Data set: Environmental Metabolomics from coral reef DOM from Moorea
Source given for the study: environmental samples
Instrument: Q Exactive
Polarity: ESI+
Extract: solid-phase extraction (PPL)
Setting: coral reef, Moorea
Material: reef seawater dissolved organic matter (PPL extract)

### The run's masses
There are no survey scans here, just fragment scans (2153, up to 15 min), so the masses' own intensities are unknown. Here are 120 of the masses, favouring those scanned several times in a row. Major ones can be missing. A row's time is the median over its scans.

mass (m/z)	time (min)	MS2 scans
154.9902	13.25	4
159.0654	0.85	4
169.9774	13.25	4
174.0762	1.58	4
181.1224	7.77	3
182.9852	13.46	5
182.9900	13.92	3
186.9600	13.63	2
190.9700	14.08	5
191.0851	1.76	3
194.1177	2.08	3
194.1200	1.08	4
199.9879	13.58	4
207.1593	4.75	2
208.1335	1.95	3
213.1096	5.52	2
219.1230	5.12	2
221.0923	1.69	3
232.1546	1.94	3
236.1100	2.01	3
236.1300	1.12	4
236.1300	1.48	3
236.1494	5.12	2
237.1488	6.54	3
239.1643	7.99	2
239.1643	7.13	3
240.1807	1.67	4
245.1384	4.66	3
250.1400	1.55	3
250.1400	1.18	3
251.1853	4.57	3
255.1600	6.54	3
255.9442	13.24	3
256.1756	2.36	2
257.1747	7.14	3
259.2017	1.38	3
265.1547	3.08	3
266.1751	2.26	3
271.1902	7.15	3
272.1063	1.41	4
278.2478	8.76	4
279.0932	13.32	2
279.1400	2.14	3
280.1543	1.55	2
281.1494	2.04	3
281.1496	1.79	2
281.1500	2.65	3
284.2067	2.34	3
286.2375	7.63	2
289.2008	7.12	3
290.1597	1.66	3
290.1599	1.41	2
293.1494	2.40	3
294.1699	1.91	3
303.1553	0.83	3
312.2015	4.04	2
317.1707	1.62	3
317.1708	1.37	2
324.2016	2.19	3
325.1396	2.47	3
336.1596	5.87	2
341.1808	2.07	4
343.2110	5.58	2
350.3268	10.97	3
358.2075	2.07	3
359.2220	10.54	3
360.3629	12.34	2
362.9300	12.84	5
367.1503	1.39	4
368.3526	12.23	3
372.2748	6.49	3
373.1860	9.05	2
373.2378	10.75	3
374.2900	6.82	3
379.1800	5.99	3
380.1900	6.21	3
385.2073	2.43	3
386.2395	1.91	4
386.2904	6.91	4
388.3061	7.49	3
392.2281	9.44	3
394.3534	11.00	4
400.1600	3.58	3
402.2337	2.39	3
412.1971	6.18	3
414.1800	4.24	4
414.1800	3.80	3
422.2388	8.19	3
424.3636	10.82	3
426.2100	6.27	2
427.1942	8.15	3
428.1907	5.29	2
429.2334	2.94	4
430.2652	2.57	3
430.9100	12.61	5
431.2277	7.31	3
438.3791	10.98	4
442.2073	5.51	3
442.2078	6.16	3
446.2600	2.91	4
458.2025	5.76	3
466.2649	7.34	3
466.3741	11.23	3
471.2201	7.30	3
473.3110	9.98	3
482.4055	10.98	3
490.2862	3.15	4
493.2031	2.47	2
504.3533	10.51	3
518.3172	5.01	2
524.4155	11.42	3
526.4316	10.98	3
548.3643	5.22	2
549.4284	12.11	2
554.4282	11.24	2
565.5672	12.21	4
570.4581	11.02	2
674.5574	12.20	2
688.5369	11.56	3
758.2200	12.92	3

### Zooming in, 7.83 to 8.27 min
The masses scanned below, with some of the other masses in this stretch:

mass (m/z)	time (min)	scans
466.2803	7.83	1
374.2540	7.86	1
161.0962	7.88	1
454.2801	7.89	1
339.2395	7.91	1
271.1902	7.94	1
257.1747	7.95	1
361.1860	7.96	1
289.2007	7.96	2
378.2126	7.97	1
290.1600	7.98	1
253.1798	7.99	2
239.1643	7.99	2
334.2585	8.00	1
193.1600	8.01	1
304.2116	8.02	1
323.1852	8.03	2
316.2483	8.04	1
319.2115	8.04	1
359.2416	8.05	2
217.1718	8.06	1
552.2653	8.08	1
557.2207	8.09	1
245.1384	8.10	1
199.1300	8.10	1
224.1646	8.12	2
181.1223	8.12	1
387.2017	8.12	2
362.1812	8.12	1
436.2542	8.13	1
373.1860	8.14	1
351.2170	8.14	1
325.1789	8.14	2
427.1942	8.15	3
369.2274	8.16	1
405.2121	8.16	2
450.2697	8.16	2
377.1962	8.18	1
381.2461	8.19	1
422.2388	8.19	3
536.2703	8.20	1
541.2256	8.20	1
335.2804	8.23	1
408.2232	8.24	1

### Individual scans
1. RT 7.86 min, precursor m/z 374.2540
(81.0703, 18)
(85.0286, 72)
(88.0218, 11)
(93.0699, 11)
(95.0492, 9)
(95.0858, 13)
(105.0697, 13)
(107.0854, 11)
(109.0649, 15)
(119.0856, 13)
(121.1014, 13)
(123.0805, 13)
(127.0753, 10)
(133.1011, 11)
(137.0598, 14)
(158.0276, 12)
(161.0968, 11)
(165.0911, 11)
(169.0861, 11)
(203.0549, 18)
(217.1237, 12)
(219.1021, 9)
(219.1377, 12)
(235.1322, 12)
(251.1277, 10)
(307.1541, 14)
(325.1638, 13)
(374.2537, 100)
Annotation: Ion formula C19H36NO6+; adduct and structure open. Likely class: Fatty Acyls. This scan alone may not settle the call.
Fragment ions: 81.0703 C6H9+; 85.0286 C4H5O2+; 93.0699 C7H9+; 95.0492 C6H7O+; 95.0858 C7H11+; 105.0697 C8H9+; 107.0854 C8H11+; 109.0649 C7H9O+; 119.0856 C9H11+; 121.1014 C9H13+; 123.0805 C8H11O+; 127.0753 C7H11O2+; 133.1011 C10H13+; 137.0598 C8H9O2+; 161.0968 C11H13O+; 165.0911 C10H13O2+; 169.0861 C9H13O3+; 203.0549 C8H11O6+; 374.2537 precursor

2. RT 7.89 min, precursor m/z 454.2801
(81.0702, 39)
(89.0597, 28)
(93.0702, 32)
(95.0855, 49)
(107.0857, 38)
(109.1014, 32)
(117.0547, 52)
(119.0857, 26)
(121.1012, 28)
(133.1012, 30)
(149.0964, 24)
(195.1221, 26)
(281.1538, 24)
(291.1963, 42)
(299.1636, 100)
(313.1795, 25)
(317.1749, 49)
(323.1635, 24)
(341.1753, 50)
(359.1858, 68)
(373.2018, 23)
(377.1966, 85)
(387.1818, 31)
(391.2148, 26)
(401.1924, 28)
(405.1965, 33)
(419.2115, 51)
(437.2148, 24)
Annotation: Tentative composition C24H40NO7+.
Fragment ions: 81.0702 C6H9+; 93.0702 C7H9+; 95.0855 C7H11+; 107.0857 C8H11+; 109.1014 C8H13+; 117.0547 C5H9O3+; 119.0857 C9H11+; 121.1012 C9H13+; 133.1012 C10H13+; 149.0964 C10H13O+; 195.1221 C8H19O5+; 291.1963 C18H27O3+; 323.1635 C21H23O3+; 341.1753 C21H25O4+; 359.1858 C21H27O5+; 373.2018 C22H29O5+; 377.1966 C21H29O6+

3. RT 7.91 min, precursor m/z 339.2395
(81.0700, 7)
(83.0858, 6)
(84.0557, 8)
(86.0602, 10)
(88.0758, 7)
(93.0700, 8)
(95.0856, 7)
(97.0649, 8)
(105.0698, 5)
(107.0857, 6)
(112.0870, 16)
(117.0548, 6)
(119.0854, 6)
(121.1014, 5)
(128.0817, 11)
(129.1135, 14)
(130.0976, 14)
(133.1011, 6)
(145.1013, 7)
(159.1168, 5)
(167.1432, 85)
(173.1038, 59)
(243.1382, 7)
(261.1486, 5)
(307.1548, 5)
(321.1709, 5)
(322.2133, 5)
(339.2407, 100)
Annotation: Formula only (level 4): C17H30N4O3, [M+H]+.
Fragment ions: 81.0700 C6H9+; 83.0858 C6H11+; 84.0557 C3H6N3+; 86.0602 C4H8NO+; 88.0758 C4H10NO+; 93.0700 C7H9+; 95.0856 C7H11+; 97.0649 C6H9O+; 105.0698 C8H9+; 107.0857 C8H11+; 112.0870 C5H10N3+; 117.0548 C5H9O3+; 119.0854 C9H11+; 121.1014 C9H13+; 128.0817 C5H10N3O+; 129.1135 C5H13N4+; 130.0976 C5H12N3O+; 133.1011 C10H13+; 145.1013 C11H13+; 159.1168 C12H15+; 167.1432 C11H19O+; 173.1038 C6H13N4O2+; 322.2133 C17H28N3O3+; 339.2407 precursor

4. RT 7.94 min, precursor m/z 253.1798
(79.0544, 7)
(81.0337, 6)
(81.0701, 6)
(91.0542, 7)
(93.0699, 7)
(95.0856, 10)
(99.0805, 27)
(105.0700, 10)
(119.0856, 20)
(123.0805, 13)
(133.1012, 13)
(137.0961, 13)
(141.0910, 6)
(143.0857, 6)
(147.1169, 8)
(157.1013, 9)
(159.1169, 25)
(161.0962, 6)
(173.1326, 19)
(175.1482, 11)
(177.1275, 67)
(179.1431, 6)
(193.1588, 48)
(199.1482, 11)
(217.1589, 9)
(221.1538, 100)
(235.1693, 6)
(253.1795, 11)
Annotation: Ion formula C15H25O3+; adduct and structure open.
Fragment ions: 79.0544 C6H7+; 81.0337 C5H5O+; 81.0701 C6H9+; 91.0542 C7H7+; 93.0699 C7H9+; 95.0856 C7H11+; 99.0805 C6H11O+; 105.0700 C8H9+; 119.0856 C9H11+; 123.0805 C8H11O+; 133.1012 C10H13+; 137.0961 C9H13O+; 141.0910 C8H13O2+; 147.1169 C11H15+; 157.1013 C12H13+; 159.1169 C12H15+; 173.1326 C13H17+; 175.1482 C13H19+; 177.1275 C12H17O+; 179.1431 C12H19O+; 193.1588 C13H21O+; 199.1482 C15H19+; 217.1589 C15H21O+; 221.1538 C14H21O2+; 235.1693 C15H23O2+; 253.1795 precursor

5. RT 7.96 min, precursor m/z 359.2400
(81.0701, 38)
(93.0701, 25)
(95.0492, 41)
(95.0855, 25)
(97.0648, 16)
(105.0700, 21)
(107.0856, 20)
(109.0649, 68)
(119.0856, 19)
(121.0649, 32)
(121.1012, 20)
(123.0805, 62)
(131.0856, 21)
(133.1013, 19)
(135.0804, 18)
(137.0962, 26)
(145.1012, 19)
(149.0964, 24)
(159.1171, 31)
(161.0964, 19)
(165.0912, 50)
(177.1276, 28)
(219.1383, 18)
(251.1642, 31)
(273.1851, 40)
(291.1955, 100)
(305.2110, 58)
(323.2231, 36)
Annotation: Small ions: 159.1171 C12H15+, 149.0964 C10H13O+, 145.1012 C11H13+, 137.0962 C9H13O+, 135.0804 C9H11O+, 133.1013 C10H13+, 131.0856 C10H11+, 123.0805 C8H11O+, 121.1012 C9H13+, 121.0649 C8H9O+, 119.0856 C9H11+, 109.0649 C7H9O+, 107.0856 C8H11+, 105.0700 C8H9+, 97.0648 C6H9O+, 95.0855 C7H11+, 95.0492 C6H7O+, 93.0701 C7H9+, 81.0701 C6H9+.

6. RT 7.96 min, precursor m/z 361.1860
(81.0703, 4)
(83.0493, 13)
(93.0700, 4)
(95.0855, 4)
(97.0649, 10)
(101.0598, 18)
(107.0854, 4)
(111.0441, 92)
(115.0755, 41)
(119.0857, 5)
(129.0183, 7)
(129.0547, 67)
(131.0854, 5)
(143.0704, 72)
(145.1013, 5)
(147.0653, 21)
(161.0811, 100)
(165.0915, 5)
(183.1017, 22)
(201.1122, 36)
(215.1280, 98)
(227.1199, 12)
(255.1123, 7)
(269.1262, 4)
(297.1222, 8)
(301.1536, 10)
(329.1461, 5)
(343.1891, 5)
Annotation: C17H29O8+; most likely C17H28O8 as [M+H]+. No structure assigned.
Fragment ions: 81.0703 C6H9+; 83.0493 C5H7O+; 93.0700 C7H9+; 95.0855 C7H11+; 97.0649 C6H9O+; 101.0598 C5H9O2+; 111.0441 C6H7O2+; 115.0755 C6H11O2+; 119.0857 C9H11+; 129.0183 C5H5O4+; 129.0547 C6H9O3+; 131.0854 C10H11+; 143.0704 C7H11O3+; 145.1013 C11H13+; 147.0653 C6H11O4+; 161.0811 C7H13O4+; 165.0915 C10H13O2+; 183.1017 C10H15O3+; 201.1122 C10H17O4+; 215.1280 C11H19O4+

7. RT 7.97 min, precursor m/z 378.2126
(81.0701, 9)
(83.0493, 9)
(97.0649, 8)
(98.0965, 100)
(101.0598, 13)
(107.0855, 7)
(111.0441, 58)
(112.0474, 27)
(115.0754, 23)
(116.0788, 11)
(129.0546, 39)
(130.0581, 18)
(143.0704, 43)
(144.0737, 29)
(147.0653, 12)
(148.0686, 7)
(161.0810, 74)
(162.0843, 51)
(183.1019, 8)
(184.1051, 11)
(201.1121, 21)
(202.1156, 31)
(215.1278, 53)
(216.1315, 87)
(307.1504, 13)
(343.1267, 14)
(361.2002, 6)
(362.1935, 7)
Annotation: Elutes with scan 6, and together they fit one molecule, C17H28O8, as [M+H]+ there and [M+NH4]+ here. The ion is then C17H32NO8+.
Fragment ions: 81.0701 C6H9+; 83.0493 C5H7O+; 97.0649 C6H9O+; 101.0598 C5H9O2+; 107.0855 C8H11+; 111.0441 C6H7O2+; 115.0754 C6H11O2+; 129.0546 C6H9O3+; 143.0704 C7H11O3+; 147.0653 C6H11O4+; 161.0810 C7H13O4+; 183.1019 C10H15O3+; 201.1121 C10H17O4+; 215.1278 C11H19O4+

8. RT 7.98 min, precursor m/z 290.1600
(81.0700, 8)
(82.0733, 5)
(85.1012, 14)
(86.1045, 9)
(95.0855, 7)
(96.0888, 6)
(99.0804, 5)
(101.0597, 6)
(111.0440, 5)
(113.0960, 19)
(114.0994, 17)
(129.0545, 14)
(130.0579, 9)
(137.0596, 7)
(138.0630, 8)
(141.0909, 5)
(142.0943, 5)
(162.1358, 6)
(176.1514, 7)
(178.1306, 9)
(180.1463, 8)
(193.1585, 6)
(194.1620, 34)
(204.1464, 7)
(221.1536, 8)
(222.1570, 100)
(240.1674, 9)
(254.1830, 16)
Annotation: Ion formula C13H24NO6+; adduct and structure open. This scan alone may not settle the call. Some main peaks are unassigned, so the spectrum may be mixed.

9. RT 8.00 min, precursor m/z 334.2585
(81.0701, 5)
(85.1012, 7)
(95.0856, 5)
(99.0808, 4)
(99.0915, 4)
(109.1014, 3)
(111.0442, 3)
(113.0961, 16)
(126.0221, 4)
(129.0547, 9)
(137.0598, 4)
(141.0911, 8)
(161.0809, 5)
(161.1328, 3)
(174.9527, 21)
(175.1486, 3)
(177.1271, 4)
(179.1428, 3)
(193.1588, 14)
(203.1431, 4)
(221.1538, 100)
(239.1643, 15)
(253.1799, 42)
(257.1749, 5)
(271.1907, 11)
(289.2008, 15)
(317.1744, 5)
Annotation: C17H36NO5+; most likely C17H32O5 as [M+NH4]+. No structure assigned.
Fragment ions: 81.0701 C6H9+; 85.1012 C6H13+; 95.0856 C7H11+; 113.0961 C7H13O+; 129.0547 C6H9O3+; 137.0598 C8H9O2+; 141.0911 C8H13O2+; 161.0809 C7H13O4+; 203.1431 C14H19O+; 221.1538 C14H21O2+; 239.1643 C14H23O3+; 253.1799 C15H25O3+; 257.1749 C14H25O4+; 271.1907 C15H27O4+; 289.2008 C15H29O5+

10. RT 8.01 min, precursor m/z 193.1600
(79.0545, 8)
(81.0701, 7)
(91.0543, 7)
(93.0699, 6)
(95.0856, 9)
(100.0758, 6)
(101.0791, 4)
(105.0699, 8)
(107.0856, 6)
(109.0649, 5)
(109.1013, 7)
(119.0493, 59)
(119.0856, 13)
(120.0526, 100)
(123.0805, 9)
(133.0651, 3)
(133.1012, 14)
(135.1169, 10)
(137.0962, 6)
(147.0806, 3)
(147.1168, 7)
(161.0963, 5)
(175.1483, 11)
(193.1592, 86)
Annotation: Losses from the precursor: H2O to 175.1483. Small ions: 147.1168 C11H15+, 137.0962 C9H13O+, 135.1169 C10H15+, 133.1012 C10H13+, 123.0805 C8H11O+, 119.0856 C9H11+, 109.1013 C8H13+, 109.0649 C7H9O+, 107.0856 C8H11+, 105.0699 C8H9+, 95.0856 C7H11+, 93.0699 C7H9+, 91.0543 C7H7+, 81.0701 C6H9+, 79.0545 C6H7+.

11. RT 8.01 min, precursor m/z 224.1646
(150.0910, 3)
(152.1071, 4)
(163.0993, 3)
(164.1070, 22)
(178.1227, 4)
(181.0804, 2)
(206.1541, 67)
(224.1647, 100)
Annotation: C13H22NO2+; most likely C13H21NO2 as [M+H]+. No structure assigned.
Fragment ions: 150.0910 C9H12NO+; 152.1071 C9H14NO+; 164.1070 C10H14NO+; 178.1227 C11H16NO+; 206.1541 C13H20NO+; 224.1647 precursor

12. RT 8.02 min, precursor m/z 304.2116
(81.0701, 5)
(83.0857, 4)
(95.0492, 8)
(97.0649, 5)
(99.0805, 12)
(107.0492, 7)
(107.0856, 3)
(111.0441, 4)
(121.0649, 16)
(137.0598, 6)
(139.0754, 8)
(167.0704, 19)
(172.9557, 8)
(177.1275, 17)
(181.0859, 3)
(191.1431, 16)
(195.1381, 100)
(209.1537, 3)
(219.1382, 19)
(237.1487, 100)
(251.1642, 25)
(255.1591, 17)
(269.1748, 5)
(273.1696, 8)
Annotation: C15H30NO5+; most likely C15H26O5 as [M+NH4]+. No structure assigned.
Fragment ions: 81.0701 C6H9+; 95.0492 C6H7O+; 97.0649 C6H9O+; 99.0805 C6H11O+; 107.0492 C7H7O+; 121.0649 C8H9O+; 137.0598 C8H9O2+; 139.0754 C8H11O2+; 167.0704 C9H11O3+; 177.1275 C12H17O+; 191.1431 C13H19O+; 195.1381 C12H19O2+; 219.1382 C14H19O2+; 237.1487 C14H21O3+; 251.1642 C15H23O3+; 255.1591 C14H23O4+; 269.1748 C15H25O4+; 273.1696 C14H25O5+

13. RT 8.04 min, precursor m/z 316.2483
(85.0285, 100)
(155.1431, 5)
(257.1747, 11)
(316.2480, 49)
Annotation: Level 3: CAR 10:0 | C17H33NO4 | [M+H]+.
Fragment ions: 85.0285 C4H5O2+; 155.1431 C10H19O+; 257.1747 C14H25O4+; 316.2480 precursor

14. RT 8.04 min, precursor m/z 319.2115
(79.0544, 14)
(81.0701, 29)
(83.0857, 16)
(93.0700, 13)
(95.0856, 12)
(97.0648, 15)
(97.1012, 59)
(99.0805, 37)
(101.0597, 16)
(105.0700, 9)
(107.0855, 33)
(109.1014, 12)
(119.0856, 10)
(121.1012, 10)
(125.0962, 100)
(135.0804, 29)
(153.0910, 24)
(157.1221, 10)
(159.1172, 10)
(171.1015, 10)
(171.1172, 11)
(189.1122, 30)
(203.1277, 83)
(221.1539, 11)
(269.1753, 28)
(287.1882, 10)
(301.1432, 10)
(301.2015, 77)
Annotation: C16H31O6+; most likely C16H30O6 as [M+H]+. No structure assigned. Likely class: Fatty Acyls.
Fragment ions: 79.0544 C6H7+; 81.0701 C6H9+; 83.0857 C6H11+; 93.0700 C7H9+; 95.0856 C7H11+; 97.0648 C6H9O+; 97.1012 C7H13+; 99.0805 C6H11O+; 101.0597 C5H9O2+; 105.0700 C8H9+; 107.0855 C8H11+; 109.1014 C8H13+; 119.0856 C9H11+; 121.1012 C9H13+; 125.0962 C8H13O+; 135.0804 C9H11O+; 153.0910 C9H13O2+; 157.1221 C9H17O2+; 159.1172 C12H15+; 171.1015 C9H15O3+; 171.1172 C13H15+; 189.1122 C9H17O4+; 203.1277 C10H19O4+; 221.1539 C14H21O2+; 269.1753 C15H25O4+; 301.2015 C16H29O5+

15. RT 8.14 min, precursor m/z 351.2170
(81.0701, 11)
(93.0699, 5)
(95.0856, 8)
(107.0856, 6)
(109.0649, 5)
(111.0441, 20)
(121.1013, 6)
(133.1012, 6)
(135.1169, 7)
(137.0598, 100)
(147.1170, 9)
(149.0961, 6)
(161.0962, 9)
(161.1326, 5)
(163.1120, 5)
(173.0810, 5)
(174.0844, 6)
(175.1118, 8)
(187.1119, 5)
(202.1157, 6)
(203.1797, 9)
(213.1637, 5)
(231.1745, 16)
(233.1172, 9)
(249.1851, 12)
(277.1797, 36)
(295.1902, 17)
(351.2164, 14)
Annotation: Ion formula C20H31O5+; adduct and structure open.
Fragment ions: 81.0701 C6H9+; 93.0699 C7H9+; 95.0856 C7H11+; 107.0856 C8H11+; 109.0649 C7H9O+; 111.0441 C6H7O2+; 121.1013 C9H13+; 133.1012 C10H13+; 135.1169 C10H15+; 137.0598 C8H9O2+; 147.1170 C11H15+; 149.0961 C10H13O+; 161.0962 C11H13O+; 161.1326 C12H17+; 163.1120 C11H15O+; 173.0810 C8H13O4+; 175.1118 C12H15O+; 187.1119 C13H15O+; 203.1797 C15H23+; 213.1637 C16H21+; 231.1745 C16H23O+; 233.1172 C14H17O3+; 249.1851 C16H25O2+; 277.1797 C17H25O3+; 295.1902 C17H27O4+; 351.2164 precursor

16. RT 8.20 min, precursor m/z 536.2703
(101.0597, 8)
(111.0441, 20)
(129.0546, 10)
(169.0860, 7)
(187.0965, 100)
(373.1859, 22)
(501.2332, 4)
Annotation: C24H42NO12+; most likely C24H38O12 as [M+NH4]+. No structure assigned. Likely class: Carboxylic acids and derivatives.
Fragment ions: 101.0597 C5H9O2+; 111.0441 C6H7O2+; 129.0546 C6H9O3+; 169.0860 C9H13O3+; 187.0965 C9H15O4+; 373.1859 C18H29O8+; 501.2332 C24H37O11+

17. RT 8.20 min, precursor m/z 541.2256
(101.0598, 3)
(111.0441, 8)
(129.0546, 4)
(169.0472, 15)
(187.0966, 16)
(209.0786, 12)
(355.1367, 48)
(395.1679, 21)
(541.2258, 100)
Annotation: Comes out with scan 16, and the two masses fit one molecule, C24H38O12, as [M+NH4]+ there and [M+Na]+ here. So this ion is probably C24H38NaO12+.
Fragment ions: 101.0598 C5H9O2+; 111.0441 C6H7O2+; 129.0546 C6H9O3+; 169.0472 C6H10NaO4+; 187.0966 C9H15O4+; 209.0786 C9H14NaO4+; 355.1367 C15H24NaO8+; 395.1679 C18H28NaO8+; 541.2258 precursor

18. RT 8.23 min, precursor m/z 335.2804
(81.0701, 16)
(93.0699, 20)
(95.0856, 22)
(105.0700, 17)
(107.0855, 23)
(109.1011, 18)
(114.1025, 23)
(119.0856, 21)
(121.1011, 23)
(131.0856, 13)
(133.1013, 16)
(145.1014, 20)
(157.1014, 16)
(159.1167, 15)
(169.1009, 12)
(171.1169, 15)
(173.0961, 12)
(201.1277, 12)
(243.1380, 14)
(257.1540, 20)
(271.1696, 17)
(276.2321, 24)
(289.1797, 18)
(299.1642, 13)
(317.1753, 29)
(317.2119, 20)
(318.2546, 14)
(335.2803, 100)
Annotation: Tentative composition C19H35N4O+.
Fragment ions: 81.0701 C6H9+; 93.0699 C7H9+; 95.0856 C7H11+; 105.0700 C8H9+; 107.0855 C8H11+; 109.1011 C8H13+; 114.1025 C5H12N3+; 119.0856 C9H11+; 121.1011 C9H13+; 131.0856 C10H11+; 133.1013 C10H13+; 145.1014 C11H13+; 157.1014 C12H13+; 159.1167 C12H15+; 169.1009 C13H13+; 171.1169 C13H15+; 173.0961 C12H13O+; 276.2321 C18H30NO+; 318.2546 C19H32N3O+; 335.2803 precursor

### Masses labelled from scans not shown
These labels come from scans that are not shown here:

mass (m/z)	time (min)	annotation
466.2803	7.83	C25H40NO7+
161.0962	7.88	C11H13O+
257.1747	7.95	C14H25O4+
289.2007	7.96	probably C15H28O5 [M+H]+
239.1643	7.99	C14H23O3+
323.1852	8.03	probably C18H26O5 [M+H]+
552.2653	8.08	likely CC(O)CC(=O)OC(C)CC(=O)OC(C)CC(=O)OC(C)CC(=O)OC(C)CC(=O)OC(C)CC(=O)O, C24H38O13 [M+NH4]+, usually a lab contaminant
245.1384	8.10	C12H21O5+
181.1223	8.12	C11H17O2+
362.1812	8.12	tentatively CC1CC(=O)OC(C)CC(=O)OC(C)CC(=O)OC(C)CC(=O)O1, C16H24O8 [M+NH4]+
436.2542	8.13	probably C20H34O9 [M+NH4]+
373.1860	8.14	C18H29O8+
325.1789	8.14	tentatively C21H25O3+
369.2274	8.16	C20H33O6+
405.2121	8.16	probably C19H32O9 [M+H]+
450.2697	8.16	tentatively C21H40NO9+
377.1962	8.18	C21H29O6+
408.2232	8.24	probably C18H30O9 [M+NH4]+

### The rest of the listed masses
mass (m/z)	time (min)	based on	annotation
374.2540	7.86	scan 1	probably C19H36NO6+
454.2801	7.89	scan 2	tentatively C24H40NO7+
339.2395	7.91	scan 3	probably C17H30N4O3 [M+H]+
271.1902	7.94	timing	probably [M+H-H2O]+ of the molecule that gives 289.2007 (C15H28O5)
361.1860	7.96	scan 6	probably C17H28O8 [M+H]+
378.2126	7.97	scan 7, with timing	probably [M+NH4]+ of the molecule that gives 361.1860 (C17H28O8)
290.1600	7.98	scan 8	probably C13H24NO6+ (the spectrum may be mixed)
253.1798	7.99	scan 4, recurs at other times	C15H25O3+ (perhaps background, or a peak's tail)
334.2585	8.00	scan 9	probably C17H32O5 [M+NH4]+
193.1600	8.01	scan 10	no label
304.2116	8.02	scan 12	probably C15H26O5 [M+NH4]+
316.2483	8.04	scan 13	CAR 10:0, C17H33NO4 [M+H]+
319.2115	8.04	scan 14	probably C16H30O6 [M+H]+
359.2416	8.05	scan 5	no label
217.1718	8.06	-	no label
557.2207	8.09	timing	probably [M+Na]+ of the molecule that gives 552.2653 (C24H38O13), usually a lab contaminant
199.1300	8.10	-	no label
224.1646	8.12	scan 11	probably C13H21NO2 [M+H]+
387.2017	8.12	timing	probably [M+H-H2O]+ of the molecule that gives 405.2121 (C19H32O9)
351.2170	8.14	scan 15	C20H31O5+
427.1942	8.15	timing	probably [M+Na]+ of the molecule that gives 405.2121 (C19H32O9)
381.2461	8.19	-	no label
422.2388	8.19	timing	probably [M+NH4]+ of the molecule that gives 405.2121 (C19H32O9)
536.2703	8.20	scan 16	probably C24H38O12 [M+NH4]+
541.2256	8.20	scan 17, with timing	probably [M+Na]+ of the molecule that gives 536.2703 (C24H38O12)
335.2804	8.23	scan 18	tentatively C19H35N4O+

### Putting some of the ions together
- At 7.96 min, 2 masses probably come from one molecule, C17H28O8: 361.1860 [M+H]+ and 378.2126 [M+NH4]+.
- At 7.96 min, 2 masses probably come from one molecule, C15H28O5: 289.2007 [M+H]+ and 271.1902 [M+H-H2O]+.
- At 8.08 min, 2 masses probably come from one molecule, likely CC(O)CC(=O)OC(C)CC(=O)OC(C)CC(=O)OC(C)CC(=O)OC(C)CC(=O)OC(C)CC(=O)O (C24H38O13), usually a lab contaminant: 552.2653 [M+NH4]+ and 557.2207 [M+Na]+.
- At 8.16 min, 4 masses probably come from one molecule, C19H32O9: 405.2121 [M+H]+, 427.1942 [M+Na]+, 422.2388 [M+NH4]+ and 387.2017 [M+H-H2O]+.
- At 8.20 min, 2 masses probably come from one molecule, C24H38O12: 536.2703 [M+NH4]+ and 541.2256 [M+Na]+.